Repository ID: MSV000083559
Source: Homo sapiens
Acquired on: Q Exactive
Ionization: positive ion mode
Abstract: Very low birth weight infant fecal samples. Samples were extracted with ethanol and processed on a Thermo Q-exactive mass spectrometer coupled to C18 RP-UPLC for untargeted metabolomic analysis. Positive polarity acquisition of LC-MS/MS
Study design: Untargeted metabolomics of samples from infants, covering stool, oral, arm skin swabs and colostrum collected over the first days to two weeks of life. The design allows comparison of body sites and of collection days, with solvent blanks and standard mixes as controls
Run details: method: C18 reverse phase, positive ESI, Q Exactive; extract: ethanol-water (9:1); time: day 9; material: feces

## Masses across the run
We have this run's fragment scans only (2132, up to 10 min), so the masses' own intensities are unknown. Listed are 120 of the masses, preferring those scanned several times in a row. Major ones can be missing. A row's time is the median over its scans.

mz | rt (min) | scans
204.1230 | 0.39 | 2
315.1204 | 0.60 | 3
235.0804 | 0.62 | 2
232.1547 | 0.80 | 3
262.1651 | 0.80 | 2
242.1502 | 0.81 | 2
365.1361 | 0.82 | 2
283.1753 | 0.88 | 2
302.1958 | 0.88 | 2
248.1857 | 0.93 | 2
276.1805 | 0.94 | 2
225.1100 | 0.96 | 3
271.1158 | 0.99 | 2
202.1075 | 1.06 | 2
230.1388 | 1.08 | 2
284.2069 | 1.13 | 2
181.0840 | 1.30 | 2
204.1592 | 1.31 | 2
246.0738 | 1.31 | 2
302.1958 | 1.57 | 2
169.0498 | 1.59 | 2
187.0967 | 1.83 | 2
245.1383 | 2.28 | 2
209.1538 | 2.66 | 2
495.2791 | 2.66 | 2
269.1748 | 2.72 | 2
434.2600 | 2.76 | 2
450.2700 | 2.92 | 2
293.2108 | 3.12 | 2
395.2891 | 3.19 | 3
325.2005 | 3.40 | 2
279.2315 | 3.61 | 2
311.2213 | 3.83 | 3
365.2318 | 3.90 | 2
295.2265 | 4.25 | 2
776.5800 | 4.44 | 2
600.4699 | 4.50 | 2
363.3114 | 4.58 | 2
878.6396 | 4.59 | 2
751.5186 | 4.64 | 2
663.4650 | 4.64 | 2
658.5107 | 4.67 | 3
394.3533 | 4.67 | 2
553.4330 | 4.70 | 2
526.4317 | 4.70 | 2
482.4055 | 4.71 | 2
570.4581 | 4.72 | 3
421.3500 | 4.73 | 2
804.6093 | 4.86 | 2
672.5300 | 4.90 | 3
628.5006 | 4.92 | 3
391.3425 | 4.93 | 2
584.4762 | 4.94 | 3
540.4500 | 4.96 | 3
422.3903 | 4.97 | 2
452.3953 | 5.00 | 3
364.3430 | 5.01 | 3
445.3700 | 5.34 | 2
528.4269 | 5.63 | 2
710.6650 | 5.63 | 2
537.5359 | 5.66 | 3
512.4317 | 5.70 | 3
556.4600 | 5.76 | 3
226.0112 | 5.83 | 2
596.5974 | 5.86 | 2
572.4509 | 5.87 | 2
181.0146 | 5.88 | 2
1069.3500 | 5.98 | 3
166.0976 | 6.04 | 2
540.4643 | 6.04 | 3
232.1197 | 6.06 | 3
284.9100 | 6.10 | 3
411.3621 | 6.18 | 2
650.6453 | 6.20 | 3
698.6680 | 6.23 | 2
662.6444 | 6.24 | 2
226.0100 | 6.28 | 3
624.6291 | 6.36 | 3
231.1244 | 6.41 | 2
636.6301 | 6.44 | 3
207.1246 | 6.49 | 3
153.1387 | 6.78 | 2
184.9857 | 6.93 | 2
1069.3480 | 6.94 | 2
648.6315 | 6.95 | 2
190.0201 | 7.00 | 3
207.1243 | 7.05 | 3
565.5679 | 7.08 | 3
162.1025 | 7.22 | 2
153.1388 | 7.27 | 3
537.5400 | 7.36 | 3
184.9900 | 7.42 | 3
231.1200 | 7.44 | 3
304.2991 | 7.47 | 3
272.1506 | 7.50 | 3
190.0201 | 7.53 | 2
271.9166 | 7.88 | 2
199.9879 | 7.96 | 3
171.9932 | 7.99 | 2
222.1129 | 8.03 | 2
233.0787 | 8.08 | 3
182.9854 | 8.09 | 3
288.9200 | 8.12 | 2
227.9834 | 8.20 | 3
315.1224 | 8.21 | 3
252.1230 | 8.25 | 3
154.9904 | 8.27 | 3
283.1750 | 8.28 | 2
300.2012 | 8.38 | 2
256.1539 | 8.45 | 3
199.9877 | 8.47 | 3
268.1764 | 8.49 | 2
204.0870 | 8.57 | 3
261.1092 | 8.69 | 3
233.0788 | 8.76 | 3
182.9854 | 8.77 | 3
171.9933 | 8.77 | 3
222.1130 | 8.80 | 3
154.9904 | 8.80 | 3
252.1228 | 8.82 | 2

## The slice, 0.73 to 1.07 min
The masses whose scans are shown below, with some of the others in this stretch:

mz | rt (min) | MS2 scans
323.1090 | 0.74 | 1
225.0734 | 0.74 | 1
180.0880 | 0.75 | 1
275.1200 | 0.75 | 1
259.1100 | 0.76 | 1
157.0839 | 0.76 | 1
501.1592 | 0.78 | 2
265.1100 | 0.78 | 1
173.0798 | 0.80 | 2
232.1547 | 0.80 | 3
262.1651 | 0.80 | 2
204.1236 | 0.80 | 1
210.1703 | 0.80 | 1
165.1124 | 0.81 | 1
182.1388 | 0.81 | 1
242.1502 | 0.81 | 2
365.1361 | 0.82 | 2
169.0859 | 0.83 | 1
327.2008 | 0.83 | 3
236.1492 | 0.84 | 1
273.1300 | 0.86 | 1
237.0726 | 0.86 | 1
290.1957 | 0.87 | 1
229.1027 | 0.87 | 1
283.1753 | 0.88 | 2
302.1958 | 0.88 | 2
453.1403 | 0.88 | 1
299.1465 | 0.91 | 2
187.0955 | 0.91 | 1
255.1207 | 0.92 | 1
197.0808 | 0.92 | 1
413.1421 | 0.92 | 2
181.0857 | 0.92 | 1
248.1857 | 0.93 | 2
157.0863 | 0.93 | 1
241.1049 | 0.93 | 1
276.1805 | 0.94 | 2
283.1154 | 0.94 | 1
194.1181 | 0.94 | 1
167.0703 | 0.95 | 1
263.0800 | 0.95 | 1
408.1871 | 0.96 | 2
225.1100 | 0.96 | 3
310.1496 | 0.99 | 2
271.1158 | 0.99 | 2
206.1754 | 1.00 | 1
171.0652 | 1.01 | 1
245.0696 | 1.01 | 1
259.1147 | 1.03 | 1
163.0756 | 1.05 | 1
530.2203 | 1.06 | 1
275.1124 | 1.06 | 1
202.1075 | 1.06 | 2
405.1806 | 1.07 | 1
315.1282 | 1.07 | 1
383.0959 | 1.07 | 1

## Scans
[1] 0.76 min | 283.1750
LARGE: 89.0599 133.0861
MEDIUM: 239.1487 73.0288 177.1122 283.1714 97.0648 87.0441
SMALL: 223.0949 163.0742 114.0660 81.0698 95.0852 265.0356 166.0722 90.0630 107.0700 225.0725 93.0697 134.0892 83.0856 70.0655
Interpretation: Tentative: Hexaethylene glycol (C12H26O7, [M+H]+), OCCOCCOCCOCCOCCOCCO, or a close isomer. Compound class: Organooxygen compounds.
Fragment ions: 239.1487 C10H23O6+ loss of C2H4O | 177.1122 C8H17O4+ | 133.0861 C6H13O3+ | 89.0599 C4H9O2+ | 87.0441 C4H7O2+

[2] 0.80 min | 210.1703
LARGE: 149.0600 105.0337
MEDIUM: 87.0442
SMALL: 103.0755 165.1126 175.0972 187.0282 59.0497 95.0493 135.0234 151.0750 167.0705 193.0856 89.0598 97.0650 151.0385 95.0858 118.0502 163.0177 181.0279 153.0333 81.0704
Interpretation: Ion formula probably C9H24NO4+. The call may need more than this one scan. Much of the strong signal is not assigned to this ion.

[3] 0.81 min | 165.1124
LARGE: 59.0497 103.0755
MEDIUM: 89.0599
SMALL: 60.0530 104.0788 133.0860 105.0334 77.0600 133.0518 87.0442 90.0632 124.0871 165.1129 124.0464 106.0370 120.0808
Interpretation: [M+H]+ of C7H16O4, probably Triethylene glycol monomethyl ether, COCCOCCOCCO. Class: Organooxygen compounds.
Fragment ions: 165.1129 C7H17O4+ (precursor) | 103.0755 C5H11O2+ from *CCOCCOC | 89.0599 C4H9O2+ loss of C3H8O2 | 59.0497 C3H7O+
Structure candidates for C7H16O4 [M+H]+, most likely first: 0.74 Triethylene glycol monomethyl ether, COCCOCCOCCO | 0.26 not listed

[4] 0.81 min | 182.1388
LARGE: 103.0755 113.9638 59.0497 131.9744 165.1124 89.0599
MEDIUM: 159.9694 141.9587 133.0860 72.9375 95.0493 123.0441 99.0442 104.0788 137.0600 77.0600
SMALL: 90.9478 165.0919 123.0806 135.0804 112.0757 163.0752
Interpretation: Appears at about the same time as scan 3, and together they fit one molecule, C7H16O4, as [M+H]+ there and [M+NH4]+ here. Tentatively Triethylene glycol monomethyl ether, COCCOCCOCCO (C7H16O4, [M+NH4]+).
Fragment ions: 165.1124 C7H17O4+ loss of NH3 | 133.0860 C6H13O3+ | 103.0755 C5H11O2+ | 99.0442 C5H7O2+ | 95.0493 C6H7O+ | 89.0599 C4H9O2+ | 77.0600 C3H9O2+ | 59.0497 C3H7O+
Structure candidates for C7H16O4 [M+NH4]+, most likely first: 0.65 Triethylene glycol monomethyl ether, COCCOCCOCCO | 0.35 not listed

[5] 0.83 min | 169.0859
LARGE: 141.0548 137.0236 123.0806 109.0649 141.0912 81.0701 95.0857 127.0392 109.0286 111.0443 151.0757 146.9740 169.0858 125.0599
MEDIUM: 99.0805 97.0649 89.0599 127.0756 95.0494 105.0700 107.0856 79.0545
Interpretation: Likely formula C9H12O3 ([M+H]+, ion C9H13O3+).
Fragment ions: 169.0858 C9H13O3+ (precursor) | 151.0757 C9H11O2+ loss of H2O | 141.0912 C8H13O2+ loss of CO | 141.0548 C7H9O3+ loss of C2H4 | 127.0756 C7H11O2+ loss of C2H2O | 127.0392 C6H7O3+ loss of C3H6 | 125.0599 C7H9O2+ loss of C2H4O | 123.0806 C8H11O+ loss of CH2O2 | 111.0443 C6H7O2+ loss of C3H6O | 109.0649 C7H9O+ loss of C2H4O2 | 109.0286 C6H5O2+ loss of C3H8O | 107.0856 C8H11+ loss of CH2O3 | 105.0700 C8H9+ loss of CH2O2 + H2O | 99.0805 C6H11O+ loss of C3H2O2 | 97.0649 C6H9O+ loss of C3H4O2 | 95.0857 C7H11+ loss of C2H2O3 | 95.0494 C6H7O+ loss of C3H6O2 | 89.0599 C4H9O2+ loss of C5H4O | 81.0701 C6H9+ loss of C3H4O3 | 79.0545 C6H7+ loss of C3H6O3
Structure candidates for C9H12O3 [M+H]+, most likely first: 0.05 Epoxyoxophorone, CC1(C)CC(=O)C2OC2(C)C1=O | 0.05 8-oxaspiro[4.5]decane-7,9-dione, O=C1CC2(CCCC2)CC(=O)O1 | 0.90 not listed

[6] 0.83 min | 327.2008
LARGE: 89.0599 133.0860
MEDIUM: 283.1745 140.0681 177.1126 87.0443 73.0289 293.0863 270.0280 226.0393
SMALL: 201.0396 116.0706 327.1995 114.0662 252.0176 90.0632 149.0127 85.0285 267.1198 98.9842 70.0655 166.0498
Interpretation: Tentatively heptaethylene glycol, OCCOCCOCCOCCOCCOCCOCCO (C14H30O8, [M+H]+). Class: Organooxygen compounds.
Fragment ions: 327.1995 C14H31O8+ (precursor) | 283.1745 C12H27O7+ loss of C2H4O | 177.1126 C8H17O4+ | 133.0860 C6H13O3+ | 89.0599 C4H9O2+ | 87.0443 C4H7O2+ | 73.0289 C3H5O2+
Structure candidates for C14H30O8 [M+H]+, most likely first: 0.57 heptaethylene glycol, OCCOCCOCCOCCOCCOCCOCCO | 0.43 not listed

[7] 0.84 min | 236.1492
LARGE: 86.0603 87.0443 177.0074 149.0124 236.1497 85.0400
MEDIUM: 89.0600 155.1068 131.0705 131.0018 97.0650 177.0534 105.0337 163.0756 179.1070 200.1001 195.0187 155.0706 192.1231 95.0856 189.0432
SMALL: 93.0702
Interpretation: Ion formula probably C10H22NO5+.
Fragment ions: 236.1497 C10H22NO5+ (precursor) | 192.1231 C8H18NO4+ loss of C2H4O | 155.1068 C9H15O2+ | 155.0706 C8H11O3+ | 131.0705 C6H11O3+ | 105.0337 C7H5O+ | 97.0650 C6H9O+ | 95.0856 C7H11+ | 93.0702 C7H9+ | 89.0600 C4H9O2+ | 87.0443 C4H7O2+

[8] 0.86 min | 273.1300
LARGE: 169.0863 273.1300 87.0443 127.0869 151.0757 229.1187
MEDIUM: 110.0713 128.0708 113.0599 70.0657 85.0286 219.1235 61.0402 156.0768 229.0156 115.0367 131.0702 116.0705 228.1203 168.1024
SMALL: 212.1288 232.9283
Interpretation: Ion formula probably C11H22NaO6+. This ion alone may not settle the call.
Fragment ions: 273.1300 C11H22NaO6+ (precursor) | 219.1235 C10H19O5+ loss of CH3NaO | 169.0863 C9H13O3+ | 151.0757 C9H11O2+ | 131.0702 C6H11O3+ | 115.0367 C3H8NaO3+ | 113.0599 C6H9O2+ | 87.0443 C4H7O2+ | 85.0286 C4H5O2+

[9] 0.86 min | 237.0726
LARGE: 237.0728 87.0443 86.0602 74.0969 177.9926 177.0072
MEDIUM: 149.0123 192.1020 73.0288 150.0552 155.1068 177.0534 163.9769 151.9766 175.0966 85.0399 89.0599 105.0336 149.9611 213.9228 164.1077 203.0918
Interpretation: Ion formula probably C10H14NaO5+. This scan alone may not settle the call. Much of the strong signal is not assigned to this ion.

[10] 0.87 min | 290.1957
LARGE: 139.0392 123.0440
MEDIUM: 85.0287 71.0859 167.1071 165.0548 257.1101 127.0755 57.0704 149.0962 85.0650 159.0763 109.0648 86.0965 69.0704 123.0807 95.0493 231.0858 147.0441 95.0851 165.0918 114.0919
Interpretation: Ion formula probably C14H28NO5+. This scan alone may not settle the call.
Fragment ions: 149.0962 C10H13O+ | 147.0441 C9H7O2+ | 139.0392 C7H7O3+ | 127.0755 C7H11O2+ | 123.0807 C8H11O+ | 123.0440 C7H7O2+ | 114.0919 C6H12NO+ | 109.0648 C7H9O+ | 95.0851 C7H11+ | 95.0493 C6H7O+ | 86.0965 C5H12N+ | 85.0650 C5H9O+ | 85.0287 C4H5O2+ | 71.0859 C5H11+ | 69.0704 C5H9+ | 57.0704 C4H9+

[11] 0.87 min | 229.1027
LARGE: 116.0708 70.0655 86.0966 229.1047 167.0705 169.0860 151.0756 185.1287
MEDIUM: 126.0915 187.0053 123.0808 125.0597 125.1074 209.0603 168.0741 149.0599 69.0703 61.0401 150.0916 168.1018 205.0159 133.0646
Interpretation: Low-mass fragments fit 70.0655 C4H8N+, 69.0703 C5H9+. Commonly read as 70.0655 (proline immonium), though other structures fit.

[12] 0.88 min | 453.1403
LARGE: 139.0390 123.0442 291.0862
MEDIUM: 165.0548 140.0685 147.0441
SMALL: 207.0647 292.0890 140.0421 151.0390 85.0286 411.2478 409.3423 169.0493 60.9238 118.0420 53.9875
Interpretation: Likely formula C21H24O11 ([M+H]+, ion C21H25O11+). Class: Flavonoids.
Fragment ions: 291.0862 C15H15O6+ | 207.0647 C11H11O4+ | 165.0548 C9H9O3+ | 147.0441 C9H7O2+ | 139.0390 C7H7O3+ | 123.0442 C7H7O2+
Structure candidates for C21H24O11 [M+H]+, most likely first: 0.50 Catechin 7-O-glucopyranoside, OCC1OC(Oc2cc(O)c3c(c2)OC(c2ccc(O)c(O)c2)C(O)C3)C(O)C(O)C1O | 0.17 Catechin-5-O-glucoside, OCC1OC(Oc2cc(O)cc3c2CC(O)C(c2ccc(O)c(O)c2)O3)C(O)C(O)C1O | 0.07 Catechin 4'-O-glucopyranoside, OCC1OC(Oc2ccc(C3Oc4cc(O)cc(O)c4CC3O)cc2O)C(O)C(O)C1O | 0.05 Catechin 3'-glucoside, OCC1OC(Oc2cc(C3Oc4cc(O)cc(O)c4CC3O)ccc2O)C(O)C(O)C1O | 0.21 not listed

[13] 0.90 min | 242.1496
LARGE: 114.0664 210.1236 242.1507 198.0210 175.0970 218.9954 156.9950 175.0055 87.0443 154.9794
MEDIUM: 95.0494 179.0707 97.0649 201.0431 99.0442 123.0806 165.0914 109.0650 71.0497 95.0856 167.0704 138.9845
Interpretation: Mass differences fit CH4O to 210.1236. Low-mass fragments fit 95.0856 C7H11+, 87.0443 C4H7O2+, 71.0497 C4H7O+.

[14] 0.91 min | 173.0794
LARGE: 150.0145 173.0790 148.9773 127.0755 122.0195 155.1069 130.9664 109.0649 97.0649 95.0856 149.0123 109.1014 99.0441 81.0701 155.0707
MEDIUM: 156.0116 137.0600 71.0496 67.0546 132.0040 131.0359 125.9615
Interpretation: Ion formula probably C6H14NaO4+. The call may need more than this one scan. Much of the strong signal is not assigned to this ion.

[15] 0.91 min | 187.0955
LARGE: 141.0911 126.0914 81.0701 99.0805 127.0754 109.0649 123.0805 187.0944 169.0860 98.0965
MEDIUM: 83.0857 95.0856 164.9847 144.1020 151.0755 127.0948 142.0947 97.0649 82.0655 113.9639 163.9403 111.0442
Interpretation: Likely formula C9H14O4 ([M+H]+, ion C9H15O4+). This scan alone may not settle the call.
Fragment ions: 169.0860 C9H13O3+ loss of H2O | 151.0755 C9H11O2+ loss of 2 H2O | 141.0911 C8H13O2+ loss of CH2O2 | 127.0754 C7H11O2+ loss of C2H4O2 | 123.0805 C8H11O+ loss of CH2O2 + H2O | 111.0442 C6H7O2+ loss of C3H8O2 | 109.0649 C7H9O+ loss of C2H6O3 | 99.0805 C6H11O+ loss of C3H4O3 | 97.0649 C6H9O+ loss of C3H6O3 | 95.0856 C7H11+ loss of C2H4O4 | 83.0857 C6H11+ | 81.0701 C6H9+

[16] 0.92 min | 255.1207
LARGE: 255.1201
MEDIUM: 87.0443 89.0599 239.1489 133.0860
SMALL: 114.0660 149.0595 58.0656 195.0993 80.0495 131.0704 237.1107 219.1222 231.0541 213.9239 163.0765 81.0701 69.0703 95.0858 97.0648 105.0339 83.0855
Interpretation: Likely formula C11H20O5 ([M+Na]+, ion C11H20NaO5+). This scan alone may not settle the call.
Fragment ions: 255.1201 C11H20NaO5+ (precursor) | 237.1107 C11H18NaO4+ loss of H2O | 219.1222 C10H19O5+ loss of CHNa | 195.0993 C9H16NaO3+ loss of C2H4O2 | 163.0765 C10H11O2+ | 149.0595 C9H9O2+ | 133.0860 C6H13O3+ | 131.0704 C6H11O3+ | 105.0339 C7H5O+ | 97.0648 C6H9O+ | 95.0858 C7H11+ | 89.0599 C4H9O2+ | 87.0443 C4H7O2+ | 83.0855 C6H11+ | 81.0701 C6H9+ | 69.0703 C5H9+

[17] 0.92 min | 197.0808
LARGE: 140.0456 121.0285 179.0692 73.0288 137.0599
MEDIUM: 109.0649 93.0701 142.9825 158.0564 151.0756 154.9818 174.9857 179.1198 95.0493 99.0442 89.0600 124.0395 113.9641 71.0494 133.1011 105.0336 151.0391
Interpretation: The ion is C10H13O4+. This scan alone may not settle the call.

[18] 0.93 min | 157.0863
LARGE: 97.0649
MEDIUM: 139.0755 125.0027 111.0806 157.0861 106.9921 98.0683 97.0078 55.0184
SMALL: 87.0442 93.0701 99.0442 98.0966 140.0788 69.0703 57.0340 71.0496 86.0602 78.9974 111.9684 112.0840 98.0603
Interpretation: Likely formula C8H12O3 ([M+H]+, ion C8H13O3+).
Fragment ions: 157.0861 C8H13O3+ (precursor) | 139.0755 C8H11O2+ loss of H2O | 111.0806 C7H11O+ loss of CH2O2 | 97.0649 C6H9O+ loss of C2H4O2 | 87.0442 C4H7O2+ loss of C4H6O | 55.0184 C3H3O+
Structure candidates for C8H12O3 [M+H]+, most likely first: 0.14 6-(2-oxopropyl)oxan-2-one, CC(=O)CC1CCCC(=O)O1 | 0.08 5-butanoyloxolan-2-one, CCCC(=O)C1CCC(=O)O1 | 0.04 3-(3-oxobutyl)oxolan-2-one, CC(=O)CCC1CCOC1=O | 0.74 not listed

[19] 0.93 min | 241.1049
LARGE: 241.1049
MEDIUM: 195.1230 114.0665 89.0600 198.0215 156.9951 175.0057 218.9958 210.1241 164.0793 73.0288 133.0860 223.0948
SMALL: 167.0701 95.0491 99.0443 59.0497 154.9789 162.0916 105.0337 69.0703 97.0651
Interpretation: The ion is C10H18NaO5+. This scan alone may not settle the call.

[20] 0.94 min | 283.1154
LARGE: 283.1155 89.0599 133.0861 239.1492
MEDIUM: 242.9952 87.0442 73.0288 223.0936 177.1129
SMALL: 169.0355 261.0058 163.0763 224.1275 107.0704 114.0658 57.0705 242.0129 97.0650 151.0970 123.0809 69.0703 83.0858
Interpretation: Ion formula probably C12H20NaO6+.
Fragment ions: 283.1155 C12H20NaO6+ (precursor) | 223.0936 C10H16NaO4+ loss of C2H4O2 | 177.1129 C8H17O4+ | 133.0861 C6H13O3+ | 89.0599 C4H9O2+ | 87.0442 C4H7O2+ | 73.0288 C3H5O2+

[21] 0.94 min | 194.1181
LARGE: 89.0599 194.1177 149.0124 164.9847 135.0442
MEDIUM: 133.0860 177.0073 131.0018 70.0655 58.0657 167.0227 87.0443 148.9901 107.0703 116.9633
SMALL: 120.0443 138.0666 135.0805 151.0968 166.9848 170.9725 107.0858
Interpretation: Ion formula probably C11H16NO2+.
Fragment ions: 194.1177 C11H16NO2+ (precursor) | 135.0805 C9H11O+ loss of C2H5NO | 135.0442 C8H7O2+ loss of C3H9N | 120.0443 C7H6NO+ loss of C4H10O | 87.0443 C4H7O2+ | 70.0655 C4H8N+ | 58.0657 C3H8N+

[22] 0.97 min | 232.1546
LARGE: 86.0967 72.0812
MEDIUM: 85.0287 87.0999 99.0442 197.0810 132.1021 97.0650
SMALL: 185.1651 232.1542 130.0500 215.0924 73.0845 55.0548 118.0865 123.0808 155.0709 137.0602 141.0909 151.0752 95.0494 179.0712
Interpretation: The ion is C11H22NO4+. Class: Carboxylic acids and derivatives.
Fragment ions: 232.1542 C11H22NO4+ (precursor) | 132.1021 C6H14NO2+ | 130.0500 C5H8NO3+ | 99.0442 C5H7O2+ | 97.0650 C6H9O+ | 86.0967 C5H12N+ | 85.0287 C4H5O2+ | 72.0812 C4H10N+

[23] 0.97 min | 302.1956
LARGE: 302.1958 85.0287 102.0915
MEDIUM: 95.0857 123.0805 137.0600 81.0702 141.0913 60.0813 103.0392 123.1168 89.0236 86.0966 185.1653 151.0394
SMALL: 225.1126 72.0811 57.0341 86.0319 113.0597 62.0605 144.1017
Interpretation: Fragments are those of a acylcarnitine. Mass fits CAR 8:1;O, C15H27NO5, as [M+H]+.
Fragment ions: 302.1958 C15H28NO5+ (precursor) | 225.1126 C12H17O4+ | 151.0394 C8H7O3+ | 141.0913 C8H13O2+ | 137.0600 C8H9O2+ | 123.1168 C9H15+ | 123.0805 C8H11O+ | 103.0392 C4H7O3+ | 102.0915 C5H12NO+ | 95.0857 C7H11+ | 89.0236 C3H5O3+ | 86.0966 C5H12N+ | 85.0287 C4H5O2+ | 81.0702 C6H9+ | 72.0811 C4H10N+ | 60.0813 C3H10N+ | 57.0341 C3H5O+

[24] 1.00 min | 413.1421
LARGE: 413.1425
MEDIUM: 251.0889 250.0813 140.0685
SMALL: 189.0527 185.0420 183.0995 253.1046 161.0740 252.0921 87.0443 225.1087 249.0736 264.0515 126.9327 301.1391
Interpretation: Likely formula C17H26O10 ([M+Na]+, ion C17H26NaO10+).
Fragment ions: 413.1425 C17H26NaO10+ (precursor) | 253.1046 C11H18NaO5+ | 251.0889 C11H16NaO5+ | 250.0813 C11H15NaO5+• | 225.1087 C10H18NaO4+ | 189.0527 C9H10NaO3+ | 185.0420 C6H10NaO5+ | 183.0995 C8H16NaO3+ | 87.0443 C4H7O2+
Structure candidates for C17H26O10 [M+Na]+, most likely first: 0.48 COc1cc(CC(O)CO)cc(OC)c1OC1OC(CO)C(O)C(O)C1O | 0.52 not listed

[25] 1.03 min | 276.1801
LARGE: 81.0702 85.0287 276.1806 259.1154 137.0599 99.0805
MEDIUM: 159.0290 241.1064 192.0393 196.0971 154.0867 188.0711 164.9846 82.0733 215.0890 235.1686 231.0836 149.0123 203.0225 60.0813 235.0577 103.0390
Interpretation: Level 3: CAR 6:0;O | C13H25NO5 | [M+H]+. The places of the oxygens and of any double bond are not determined.
Fragment ions: 276.1806 C13H26NO5+ (precursor) | 196.0971 C10H14NO3+ | 137.0599 C8H9O2+ | 103.0390 C4H7O3+ | 99.0805 C6H11O+ | 85.0287 C4H5O2+ | 81.0702 C6H9+ | 60.0813 C3H10N+

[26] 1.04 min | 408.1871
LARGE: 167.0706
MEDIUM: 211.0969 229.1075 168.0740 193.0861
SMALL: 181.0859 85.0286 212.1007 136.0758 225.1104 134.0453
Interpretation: Appears at about the same time as scan 24, and together they fit one molecule, C17H26O10, as [M+Na]+ there and [M+NH4]+ here. Tentatively COc1cc(CC(O)CO)cc(OC)c1OC1OC(CO)C(O)C(O)C1O or a related isomer (C17H26O10, [M+NH4]+).
Fragment ions: 229.1075 C11H17O5+ | 211.0969 C11H15O4+ | 193.0861 C11H13O3+ | 167.0706 C9H11O3+

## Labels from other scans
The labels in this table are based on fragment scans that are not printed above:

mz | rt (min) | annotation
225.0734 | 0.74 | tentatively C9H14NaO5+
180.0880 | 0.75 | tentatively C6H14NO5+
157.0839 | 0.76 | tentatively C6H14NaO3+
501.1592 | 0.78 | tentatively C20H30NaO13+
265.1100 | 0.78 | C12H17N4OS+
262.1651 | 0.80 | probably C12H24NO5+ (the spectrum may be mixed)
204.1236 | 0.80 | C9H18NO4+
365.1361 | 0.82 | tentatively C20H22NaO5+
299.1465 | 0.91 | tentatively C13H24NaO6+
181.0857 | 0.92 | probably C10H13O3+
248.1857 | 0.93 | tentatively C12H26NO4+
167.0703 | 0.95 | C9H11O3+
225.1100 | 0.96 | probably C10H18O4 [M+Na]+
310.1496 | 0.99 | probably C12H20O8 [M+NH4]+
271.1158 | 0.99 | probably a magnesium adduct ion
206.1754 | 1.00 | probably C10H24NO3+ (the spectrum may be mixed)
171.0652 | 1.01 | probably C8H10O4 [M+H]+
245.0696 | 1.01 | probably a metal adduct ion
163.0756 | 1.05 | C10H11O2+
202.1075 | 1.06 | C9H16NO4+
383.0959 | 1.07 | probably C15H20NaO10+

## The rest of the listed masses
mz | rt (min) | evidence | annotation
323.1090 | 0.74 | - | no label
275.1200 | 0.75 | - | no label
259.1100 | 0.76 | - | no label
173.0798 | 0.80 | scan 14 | tentatively C6H14NaO4+ (the spectrum may be mixed)
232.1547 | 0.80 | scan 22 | C11H22NO4+
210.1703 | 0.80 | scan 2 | tentatively C9H24NO4+ (the spectrum may be mixed)
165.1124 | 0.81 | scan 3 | likely Triethylene glycol monomethyl ether, C7H16O4 [M+H]+, usually a lab contaminant
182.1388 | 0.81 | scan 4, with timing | probably [M+NH4]+ of the molecule that gives 165.1124 (likely Triethylene glycol monomethyl ether), usually a lab contaminant
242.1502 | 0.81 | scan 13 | no label
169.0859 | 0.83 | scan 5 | probably C9H12O3 [M+H]+
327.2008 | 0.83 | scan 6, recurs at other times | tentatively heptaethylene glycol, C14H30O8 [M+H]+, usually a lab contaminant (perhaps background, or a peak's tail)
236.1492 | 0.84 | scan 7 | tentatively C10H22NO5+
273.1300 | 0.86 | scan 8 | tentatively C11H22NaO6+
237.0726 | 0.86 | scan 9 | tentatively C10H14NaO5+ (the spectrum may be mixed)
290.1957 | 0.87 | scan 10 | tentatively C14H28NO5+
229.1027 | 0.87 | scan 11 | no label
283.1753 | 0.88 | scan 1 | tentatively Hexaethylene glycol or an isomer, C12H26O7 [M+H]+, usually a lab contaminant
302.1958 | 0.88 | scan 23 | CAR 8:1;O, C15H27NO5 [M+H]+
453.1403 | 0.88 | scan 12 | probably C21H24O11 [M+H]+
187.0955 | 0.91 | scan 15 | probably C9H14O4 [M+H]+
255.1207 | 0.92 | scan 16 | probably C11H20O5 [M+Na]+
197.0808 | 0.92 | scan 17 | probably C10H13O4+
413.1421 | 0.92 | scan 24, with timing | probably [M+Na]+ of the molecule that gives 408.1871 (tentatively COc1cc(CC(O)CO)cc(OC)c1OC1OC(CO)C(O)C(O)C1O or an isomer)
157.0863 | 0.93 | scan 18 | probably C8H12O3 [M+H]+
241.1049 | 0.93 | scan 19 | probably C10H18NaO5+
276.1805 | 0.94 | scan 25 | CAR 6:0;O, C13H25NO5 [M+H]+
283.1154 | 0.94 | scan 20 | tentatively C12H20NaO6+
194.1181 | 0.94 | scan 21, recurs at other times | tentatively C11H16NO2+ (perhaps background, or a peak's tail)
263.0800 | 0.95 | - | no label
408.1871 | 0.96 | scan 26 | tentatively COc1cc(CC(O)CO)cc(OC)c1OC1OC(CO)C(O)C(O)C1O or an isomer, C17H26O10 [M+NH4]+
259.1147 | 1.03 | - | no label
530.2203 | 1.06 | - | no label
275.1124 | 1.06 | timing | probably [M+H-H2O]+ of the molecule that gives 310.1496 (C12H20O8)
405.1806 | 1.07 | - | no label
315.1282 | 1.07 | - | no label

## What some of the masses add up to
- At 0.81 min, 2 masses probably come from one molecule, likely Triethylene glycol monomethyl ether (C7H16O4), usually a lab contaminant: 165.1124 [M+H]+ and 182.1388 [M+NH4]+.
- At 0.96 min, 2 masses probably come from one molecule, tentatively COc1cc(CC(O)CO)cc(OC)c1OC1OC(CO)C(O)C(O)C1O or an isomer (C17H26O10): 408.1871 [M+NH4]+ and 413.1421 [M+Na]+.
- At 0.99 min, 2 masses probably come from one molecule, C12H20O8: 310.1496 [M+NH4]+ and 275.1124 [M+H-H2O]+.